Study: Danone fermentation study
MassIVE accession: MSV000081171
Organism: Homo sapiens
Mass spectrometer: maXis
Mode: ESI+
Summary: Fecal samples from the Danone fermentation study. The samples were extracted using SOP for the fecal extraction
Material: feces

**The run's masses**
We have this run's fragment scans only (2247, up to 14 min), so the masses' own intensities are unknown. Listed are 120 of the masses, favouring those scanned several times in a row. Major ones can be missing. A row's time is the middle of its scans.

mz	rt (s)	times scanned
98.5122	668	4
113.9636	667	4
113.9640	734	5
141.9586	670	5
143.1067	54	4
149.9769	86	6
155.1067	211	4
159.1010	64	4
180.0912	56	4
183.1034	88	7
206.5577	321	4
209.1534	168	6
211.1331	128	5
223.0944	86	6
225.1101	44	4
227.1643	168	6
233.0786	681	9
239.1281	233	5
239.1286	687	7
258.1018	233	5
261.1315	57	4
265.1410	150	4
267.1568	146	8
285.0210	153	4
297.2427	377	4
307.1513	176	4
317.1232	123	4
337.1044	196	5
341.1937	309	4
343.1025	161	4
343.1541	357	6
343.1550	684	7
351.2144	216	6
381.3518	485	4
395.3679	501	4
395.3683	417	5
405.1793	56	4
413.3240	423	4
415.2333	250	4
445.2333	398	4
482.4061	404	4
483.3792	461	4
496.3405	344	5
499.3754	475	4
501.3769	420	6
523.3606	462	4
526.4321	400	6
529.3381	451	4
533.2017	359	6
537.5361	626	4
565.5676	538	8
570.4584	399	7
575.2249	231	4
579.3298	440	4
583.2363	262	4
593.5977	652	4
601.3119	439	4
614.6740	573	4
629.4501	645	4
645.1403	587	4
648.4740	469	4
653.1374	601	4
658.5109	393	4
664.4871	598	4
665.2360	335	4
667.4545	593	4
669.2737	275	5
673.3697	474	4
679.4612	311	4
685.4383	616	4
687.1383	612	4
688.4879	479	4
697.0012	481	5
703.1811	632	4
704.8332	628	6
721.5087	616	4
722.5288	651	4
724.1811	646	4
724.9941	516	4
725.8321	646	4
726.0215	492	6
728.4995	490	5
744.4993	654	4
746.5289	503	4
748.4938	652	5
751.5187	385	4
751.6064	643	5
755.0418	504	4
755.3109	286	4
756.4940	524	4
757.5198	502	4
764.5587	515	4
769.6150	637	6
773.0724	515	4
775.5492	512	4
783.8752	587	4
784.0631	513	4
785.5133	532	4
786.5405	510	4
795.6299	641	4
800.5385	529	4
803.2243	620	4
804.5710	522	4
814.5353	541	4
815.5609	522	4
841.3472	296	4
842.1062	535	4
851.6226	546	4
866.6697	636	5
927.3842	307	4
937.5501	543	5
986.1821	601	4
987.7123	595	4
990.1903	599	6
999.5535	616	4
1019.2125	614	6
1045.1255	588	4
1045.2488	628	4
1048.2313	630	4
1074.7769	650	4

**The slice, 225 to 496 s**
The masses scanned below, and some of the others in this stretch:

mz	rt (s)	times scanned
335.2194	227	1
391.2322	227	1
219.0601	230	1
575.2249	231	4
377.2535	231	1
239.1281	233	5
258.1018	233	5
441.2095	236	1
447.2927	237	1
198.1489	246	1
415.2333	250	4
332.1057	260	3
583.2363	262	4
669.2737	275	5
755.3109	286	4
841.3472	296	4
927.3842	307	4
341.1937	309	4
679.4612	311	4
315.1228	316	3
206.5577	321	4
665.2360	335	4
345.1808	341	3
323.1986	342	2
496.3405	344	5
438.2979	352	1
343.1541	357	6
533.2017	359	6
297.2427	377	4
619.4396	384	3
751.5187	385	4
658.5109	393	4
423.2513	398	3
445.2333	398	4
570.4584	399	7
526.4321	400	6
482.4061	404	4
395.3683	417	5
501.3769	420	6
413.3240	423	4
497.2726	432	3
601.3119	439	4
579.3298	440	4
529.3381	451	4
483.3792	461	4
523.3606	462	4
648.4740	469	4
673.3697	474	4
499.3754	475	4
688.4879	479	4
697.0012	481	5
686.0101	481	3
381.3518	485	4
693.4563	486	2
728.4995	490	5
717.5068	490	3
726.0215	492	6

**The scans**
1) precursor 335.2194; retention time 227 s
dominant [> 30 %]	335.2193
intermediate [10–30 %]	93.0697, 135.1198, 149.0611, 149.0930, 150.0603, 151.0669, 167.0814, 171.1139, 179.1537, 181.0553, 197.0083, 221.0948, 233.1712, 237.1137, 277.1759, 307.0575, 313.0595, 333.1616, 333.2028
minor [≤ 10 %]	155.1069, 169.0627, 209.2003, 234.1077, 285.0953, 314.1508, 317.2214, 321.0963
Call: Ion formula probably C18H32NaO4+. This ion alone may not settle the call.

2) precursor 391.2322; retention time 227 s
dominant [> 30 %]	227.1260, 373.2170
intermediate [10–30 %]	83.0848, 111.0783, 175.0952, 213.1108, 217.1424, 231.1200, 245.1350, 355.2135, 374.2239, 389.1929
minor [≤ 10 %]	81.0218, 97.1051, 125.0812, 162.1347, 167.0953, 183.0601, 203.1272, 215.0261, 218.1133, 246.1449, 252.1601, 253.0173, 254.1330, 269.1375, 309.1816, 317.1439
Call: Ion formula probably C20H31N4O4+. A better scan would help confirm this.

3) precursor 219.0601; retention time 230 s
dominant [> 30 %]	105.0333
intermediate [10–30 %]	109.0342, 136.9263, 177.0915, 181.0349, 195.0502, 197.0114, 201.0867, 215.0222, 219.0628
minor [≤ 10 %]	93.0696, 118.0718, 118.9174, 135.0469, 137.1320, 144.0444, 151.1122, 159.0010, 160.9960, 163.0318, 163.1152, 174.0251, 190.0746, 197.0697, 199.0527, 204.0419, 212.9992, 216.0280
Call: Small ions: 93.0696 C7H9+.

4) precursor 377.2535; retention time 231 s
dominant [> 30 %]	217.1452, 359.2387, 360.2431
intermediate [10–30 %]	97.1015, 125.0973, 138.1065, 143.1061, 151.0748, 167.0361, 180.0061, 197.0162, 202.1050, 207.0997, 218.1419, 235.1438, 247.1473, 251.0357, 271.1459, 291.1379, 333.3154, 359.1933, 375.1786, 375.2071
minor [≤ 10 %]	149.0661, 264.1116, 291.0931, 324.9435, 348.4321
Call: The ion is C19H37O7+. A better scan would help confirm this.

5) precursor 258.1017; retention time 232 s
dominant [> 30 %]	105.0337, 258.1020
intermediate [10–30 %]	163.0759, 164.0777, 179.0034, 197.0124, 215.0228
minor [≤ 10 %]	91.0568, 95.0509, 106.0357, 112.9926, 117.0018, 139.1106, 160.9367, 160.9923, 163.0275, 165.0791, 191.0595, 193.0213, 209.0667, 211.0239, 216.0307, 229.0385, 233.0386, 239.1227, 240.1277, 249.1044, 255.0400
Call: Reads as calcium adduct ion (CaC10H20NO4+). Confidence 0.52.

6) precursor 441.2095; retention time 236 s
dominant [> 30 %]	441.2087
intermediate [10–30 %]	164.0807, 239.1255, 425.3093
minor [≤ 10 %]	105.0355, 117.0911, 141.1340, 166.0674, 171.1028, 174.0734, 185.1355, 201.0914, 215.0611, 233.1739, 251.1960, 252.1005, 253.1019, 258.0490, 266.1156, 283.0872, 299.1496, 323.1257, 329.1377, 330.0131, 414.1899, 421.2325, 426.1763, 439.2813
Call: The ion is C20H34NaO9+. This ion alone may not settle the call.

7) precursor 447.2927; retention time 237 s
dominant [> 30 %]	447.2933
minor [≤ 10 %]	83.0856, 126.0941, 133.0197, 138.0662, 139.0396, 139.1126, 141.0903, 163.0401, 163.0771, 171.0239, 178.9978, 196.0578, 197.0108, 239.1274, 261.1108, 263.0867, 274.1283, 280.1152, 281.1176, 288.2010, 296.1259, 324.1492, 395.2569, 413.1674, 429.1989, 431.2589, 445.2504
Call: Small ions: 139.0396 C7H7O3+, 83.0856 C6H11+.

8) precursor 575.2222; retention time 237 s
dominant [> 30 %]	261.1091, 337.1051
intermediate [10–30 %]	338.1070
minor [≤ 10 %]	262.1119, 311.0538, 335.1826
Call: Ion formula probably C31H36NaO9+. Confidence 0.60.
Fragment ions:
  261.1091: C13H18NaO4+

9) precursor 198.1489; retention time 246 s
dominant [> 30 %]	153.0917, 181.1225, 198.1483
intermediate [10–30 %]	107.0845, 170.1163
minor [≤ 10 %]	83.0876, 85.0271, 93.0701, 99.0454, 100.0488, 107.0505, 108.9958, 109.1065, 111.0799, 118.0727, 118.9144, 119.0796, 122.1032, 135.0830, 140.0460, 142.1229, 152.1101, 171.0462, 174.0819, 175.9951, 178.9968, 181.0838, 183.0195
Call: The ion is C11H20NO2+. Confidence 0.93.
Fragment ions:
  93.0701: C7H9+
  107.0845: C8H11+ (C3H9NO2 lost)
  111.0799: C7H11O+ (C4H9NO lost)
  142.1229: C8H16NO+ (C3H4O lost)
  153.0917: C9H13O2+ (C2H7N lost)
  181.1225: C11H17O2+ (NH3 lost)
  198.1483: precursor

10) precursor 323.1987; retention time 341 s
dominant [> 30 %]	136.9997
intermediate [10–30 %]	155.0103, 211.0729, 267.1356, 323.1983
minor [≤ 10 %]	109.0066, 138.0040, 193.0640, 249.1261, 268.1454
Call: [M+H]+ of C15H31O5P, probably butyl 3-dibutoxyphosphorylpropanoate, CCCCOC(=O)CCP(=O)(OCCCC)OCCCC. Confidence 0.73. Likely class: Organic phosphonic acids and derivatives.
Possible structures for C15H31O5P [M+H]+ (probability):
  73% butyl 3-dibutoxyphosphorylpropanoate, CCCCOC(=O)CCP(=O)(OCCCC)OCCCC
  27% other
Fragment ions:
  136.9997: C3H6O4P+
  155.0103: C3H8O5P+
  211.0729: C7H16O5P+
  249.1261: C11H22O4P+ (C4H10O lost)
  267.1356: C11H24O5P+ (C4H8 lost)
  323.1983: precursor

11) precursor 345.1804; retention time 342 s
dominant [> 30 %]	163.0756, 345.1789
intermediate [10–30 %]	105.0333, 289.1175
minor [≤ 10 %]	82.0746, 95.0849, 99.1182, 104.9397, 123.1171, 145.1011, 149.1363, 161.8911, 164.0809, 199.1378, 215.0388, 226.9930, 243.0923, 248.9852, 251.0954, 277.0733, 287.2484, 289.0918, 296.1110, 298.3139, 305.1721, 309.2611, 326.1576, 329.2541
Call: Elutes with scan 10, and together they fit one molecule, C15H31O5P, as [M+H]+ there and [M+Na]+ here. From this scan alone: The ion is C19H25N2O4+. Confidence 0.93.
Fragment ions:
  95.0849: C7H11+
  105.0333: C7H5O+
  123.1171: C9H15+
  145.1011: C11H13+
  163.0756: C10H11O2+
  289.1175: C15H17N2O4+ (C4H8 lost)
  345.1789: precursor

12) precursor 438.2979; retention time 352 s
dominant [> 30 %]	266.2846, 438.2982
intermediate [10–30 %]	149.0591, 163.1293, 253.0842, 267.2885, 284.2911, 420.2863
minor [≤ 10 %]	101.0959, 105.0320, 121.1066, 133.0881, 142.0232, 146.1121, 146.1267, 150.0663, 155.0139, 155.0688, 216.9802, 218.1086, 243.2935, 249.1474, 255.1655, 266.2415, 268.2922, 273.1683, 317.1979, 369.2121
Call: The ion is C21H45NO6P+. Confidence 0.92.
Fragment ions:
  101.0959: C6H13O+
  149.0591: C9H9O2+
  253.0842: C9H18O6P+
  266.2846: C18H36N+
  420.2863: C21H43NO5P+ (H2O lost)
  438.2982: precursor

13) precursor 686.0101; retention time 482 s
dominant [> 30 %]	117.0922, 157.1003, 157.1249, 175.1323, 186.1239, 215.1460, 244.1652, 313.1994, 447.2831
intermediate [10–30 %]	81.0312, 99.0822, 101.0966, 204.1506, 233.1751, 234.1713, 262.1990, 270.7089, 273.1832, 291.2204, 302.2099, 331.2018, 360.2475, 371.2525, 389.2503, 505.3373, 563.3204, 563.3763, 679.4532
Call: Small ions: 157.1003 C12H13+, 101.0966 C6H13O+.

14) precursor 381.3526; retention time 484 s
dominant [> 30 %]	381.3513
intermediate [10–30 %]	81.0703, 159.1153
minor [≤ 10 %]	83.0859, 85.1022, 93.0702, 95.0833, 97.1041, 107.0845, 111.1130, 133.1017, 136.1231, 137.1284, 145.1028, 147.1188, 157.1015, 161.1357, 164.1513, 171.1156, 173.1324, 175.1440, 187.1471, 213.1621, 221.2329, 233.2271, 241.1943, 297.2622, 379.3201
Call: Ion formula probably C28H45+.

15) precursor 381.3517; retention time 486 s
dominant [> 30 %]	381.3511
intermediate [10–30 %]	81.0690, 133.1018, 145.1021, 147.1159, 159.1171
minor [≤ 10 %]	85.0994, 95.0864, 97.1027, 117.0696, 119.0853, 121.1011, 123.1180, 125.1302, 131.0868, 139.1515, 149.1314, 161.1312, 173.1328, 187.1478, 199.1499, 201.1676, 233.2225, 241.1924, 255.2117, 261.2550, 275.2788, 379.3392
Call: Likely formula C28H48O2 ([M+H-2H2O]+, ion C28H45+). Confidence 0.78. Likely class: Steroids and steroid derivatives.
Possible structures for C28H48O2 [M+H-2H2O]+ (probability):
  10% CC(C)C(C)CCC(C)C1CCC2C3C(O)C=C4CC(O)CCC4(C)C3CCC12C
  90% other
Fragment ions:
  81.0690: C6H9+
  95.0864: C7H11+
  117.0696: C9H9+
  119.0853: C9H11+
  121.1011: C9H13+
  133.1018: C10H13+
  147.1159: C11H15+
  149.1314: C11H17+
  159.1171: C12H15+
  173.1328: C13H17+
  187.1478: C14H19+
  255.2117: C19H27+
  381.3511: precursor

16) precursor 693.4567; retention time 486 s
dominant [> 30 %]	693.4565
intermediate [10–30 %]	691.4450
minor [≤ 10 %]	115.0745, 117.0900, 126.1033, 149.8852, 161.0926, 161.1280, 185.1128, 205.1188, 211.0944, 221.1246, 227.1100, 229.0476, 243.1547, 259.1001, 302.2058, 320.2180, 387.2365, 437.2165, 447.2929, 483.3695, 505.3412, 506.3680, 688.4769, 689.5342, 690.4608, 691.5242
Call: The ion is C37H66NaO10+. A better scan would help confirm this.

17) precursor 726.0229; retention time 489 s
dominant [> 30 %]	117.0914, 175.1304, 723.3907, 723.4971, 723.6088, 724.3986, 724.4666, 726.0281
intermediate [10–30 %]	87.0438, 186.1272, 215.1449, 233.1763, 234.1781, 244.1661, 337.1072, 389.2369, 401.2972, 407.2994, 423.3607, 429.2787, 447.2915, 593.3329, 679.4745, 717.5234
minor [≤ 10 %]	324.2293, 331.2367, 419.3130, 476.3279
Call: Small ions: 117.0914 C6H13O2+, 87.0438 C4H7O2+.

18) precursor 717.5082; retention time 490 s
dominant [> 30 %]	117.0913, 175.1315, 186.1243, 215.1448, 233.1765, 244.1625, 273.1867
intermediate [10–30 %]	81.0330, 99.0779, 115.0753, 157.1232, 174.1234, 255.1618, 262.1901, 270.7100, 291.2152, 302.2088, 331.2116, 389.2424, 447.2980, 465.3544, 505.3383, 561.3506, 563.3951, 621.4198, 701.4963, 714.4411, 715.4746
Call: Small ions: 117.0913 C6H13O2+, 115.0753 C6H11O2+.

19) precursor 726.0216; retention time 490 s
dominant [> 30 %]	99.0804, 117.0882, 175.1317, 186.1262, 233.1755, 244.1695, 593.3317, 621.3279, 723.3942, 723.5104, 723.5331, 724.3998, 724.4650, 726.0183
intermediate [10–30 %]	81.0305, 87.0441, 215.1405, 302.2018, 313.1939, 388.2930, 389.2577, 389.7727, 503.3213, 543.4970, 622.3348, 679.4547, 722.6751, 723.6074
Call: Small ions: 99.0804 C6H11O+, 87.0441 C4H7O2+.

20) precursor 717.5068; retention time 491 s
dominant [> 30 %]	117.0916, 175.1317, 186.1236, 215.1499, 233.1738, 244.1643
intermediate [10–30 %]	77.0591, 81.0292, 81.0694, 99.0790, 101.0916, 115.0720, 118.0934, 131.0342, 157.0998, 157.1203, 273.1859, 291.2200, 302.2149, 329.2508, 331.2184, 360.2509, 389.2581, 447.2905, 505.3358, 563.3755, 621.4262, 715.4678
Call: Small ions: 117.0916 C6H13O2+, 81.0694 C6H9+, 77.0591 C3H9O2+.

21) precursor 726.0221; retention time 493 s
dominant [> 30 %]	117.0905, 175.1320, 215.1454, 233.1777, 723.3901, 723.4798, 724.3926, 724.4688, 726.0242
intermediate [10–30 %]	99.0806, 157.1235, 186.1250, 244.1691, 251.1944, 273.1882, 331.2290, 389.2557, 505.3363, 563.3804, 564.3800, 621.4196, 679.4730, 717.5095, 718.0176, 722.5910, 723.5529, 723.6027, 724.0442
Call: Small ions: 99.0806 C6H11O+.

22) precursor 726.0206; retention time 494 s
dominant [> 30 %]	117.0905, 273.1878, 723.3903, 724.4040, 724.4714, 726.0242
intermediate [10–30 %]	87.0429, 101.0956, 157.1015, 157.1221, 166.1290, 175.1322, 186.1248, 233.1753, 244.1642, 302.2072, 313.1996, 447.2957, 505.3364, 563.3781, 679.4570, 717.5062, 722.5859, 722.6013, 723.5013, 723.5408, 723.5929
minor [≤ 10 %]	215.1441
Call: Small ions: 157.1015 C12H13+.

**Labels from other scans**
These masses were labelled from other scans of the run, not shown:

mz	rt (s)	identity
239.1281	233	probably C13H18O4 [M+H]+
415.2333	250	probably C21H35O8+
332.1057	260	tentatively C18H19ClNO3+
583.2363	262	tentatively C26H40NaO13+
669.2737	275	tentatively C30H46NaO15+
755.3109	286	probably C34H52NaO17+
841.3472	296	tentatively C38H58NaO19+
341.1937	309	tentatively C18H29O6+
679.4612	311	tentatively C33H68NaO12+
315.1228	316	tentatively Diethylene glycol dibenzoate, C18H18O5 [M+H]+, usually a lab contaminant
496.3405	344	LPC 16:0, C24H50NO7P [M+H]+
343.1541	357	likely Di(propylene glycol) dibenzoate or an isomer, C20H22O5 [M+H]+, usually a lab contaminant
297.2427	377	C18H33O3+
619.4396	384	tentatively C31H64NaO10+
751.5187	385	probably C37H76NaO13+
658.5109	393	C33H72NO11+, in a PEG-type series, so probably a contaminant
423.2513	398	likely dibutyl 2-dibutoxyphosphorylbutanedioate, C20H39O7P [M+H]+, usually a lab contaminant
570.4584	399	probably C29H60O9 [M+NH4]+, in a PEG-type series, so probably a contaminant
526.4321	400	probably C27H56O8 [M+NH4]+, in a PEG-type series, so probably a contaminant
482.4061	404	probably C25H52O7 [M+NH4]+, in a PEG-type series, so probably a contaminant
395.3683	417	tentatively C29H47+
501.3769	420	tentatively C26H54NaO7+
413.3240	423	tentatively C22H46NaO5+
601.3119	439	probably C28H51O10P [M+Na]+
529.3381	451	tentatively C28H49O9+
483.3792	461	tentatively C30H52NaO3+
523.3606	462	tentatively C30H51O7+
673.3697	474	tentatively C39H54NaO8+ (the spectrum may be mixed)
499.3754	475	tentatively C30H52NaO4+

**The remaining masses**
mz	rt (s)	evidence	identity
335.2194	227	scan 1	tentatively C18H32NaO4+
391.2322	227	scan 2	tentatively C20H31N4O4+
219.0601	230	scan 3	not assigned
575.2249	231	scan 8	tentatively C31H36NaO9+
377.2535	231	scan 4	probably C19H37O7+
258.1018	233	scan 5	probably a calcium adduct ion
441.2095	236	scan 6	probably C20H34NaO9+
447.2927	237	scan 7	not assigned
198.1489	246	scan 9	C11H20NO2+
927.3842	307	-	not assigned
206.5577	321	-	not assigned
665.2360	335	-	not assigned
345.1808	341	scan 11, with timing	C19H25N2O4+, though it may just be [M+Na]+ of the molecule that gives 323.1986 (likely butyl 3-dibutoxyphosphorylpropanoate), usually a lab contaminant
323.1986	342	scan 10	likely butyl 3-dibutoxyphosphorylpropanoate, C15H31O5P [M+H]+, usually a lab contaminant
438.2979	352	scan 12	C21H45NO6P+
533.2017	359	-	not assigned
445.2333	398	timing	probably [M+Na]+ of the molecule that gives 423.2513 (likely dibutyl 2-dibutoxyphosphorylbutanedioate), usually a lab contaminant
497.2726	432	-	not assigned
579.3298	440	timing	probably [M+H]+ of the molecule that gives 601.3119 (C28H51O10P)
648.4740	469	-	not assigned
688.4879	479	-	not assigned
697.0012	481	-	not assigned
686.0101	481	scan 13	not assigned
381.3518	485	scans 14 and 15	probably C28H48O2 [M+H-2H2O]+
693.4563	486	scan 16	probably C37H66NaO10+
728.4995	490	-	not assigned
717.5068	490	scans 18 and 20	not assigned
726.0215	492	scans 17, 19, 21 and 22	not assigned

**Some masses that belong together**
- At 398 s, 2 masses probably come from one molecule, likely dibutyl 2-dibutoxyphosphorylbutanedioate (C20H39O7P), usually a lab contaminant: 423.2513 [M+H]+ and 445.2333 [M+Na]+.
- At 439 s, 2 masses probably come from one molecule, C28H51O10P: 601.3119 [M+Na]+ and 579.3298 [M+H]+.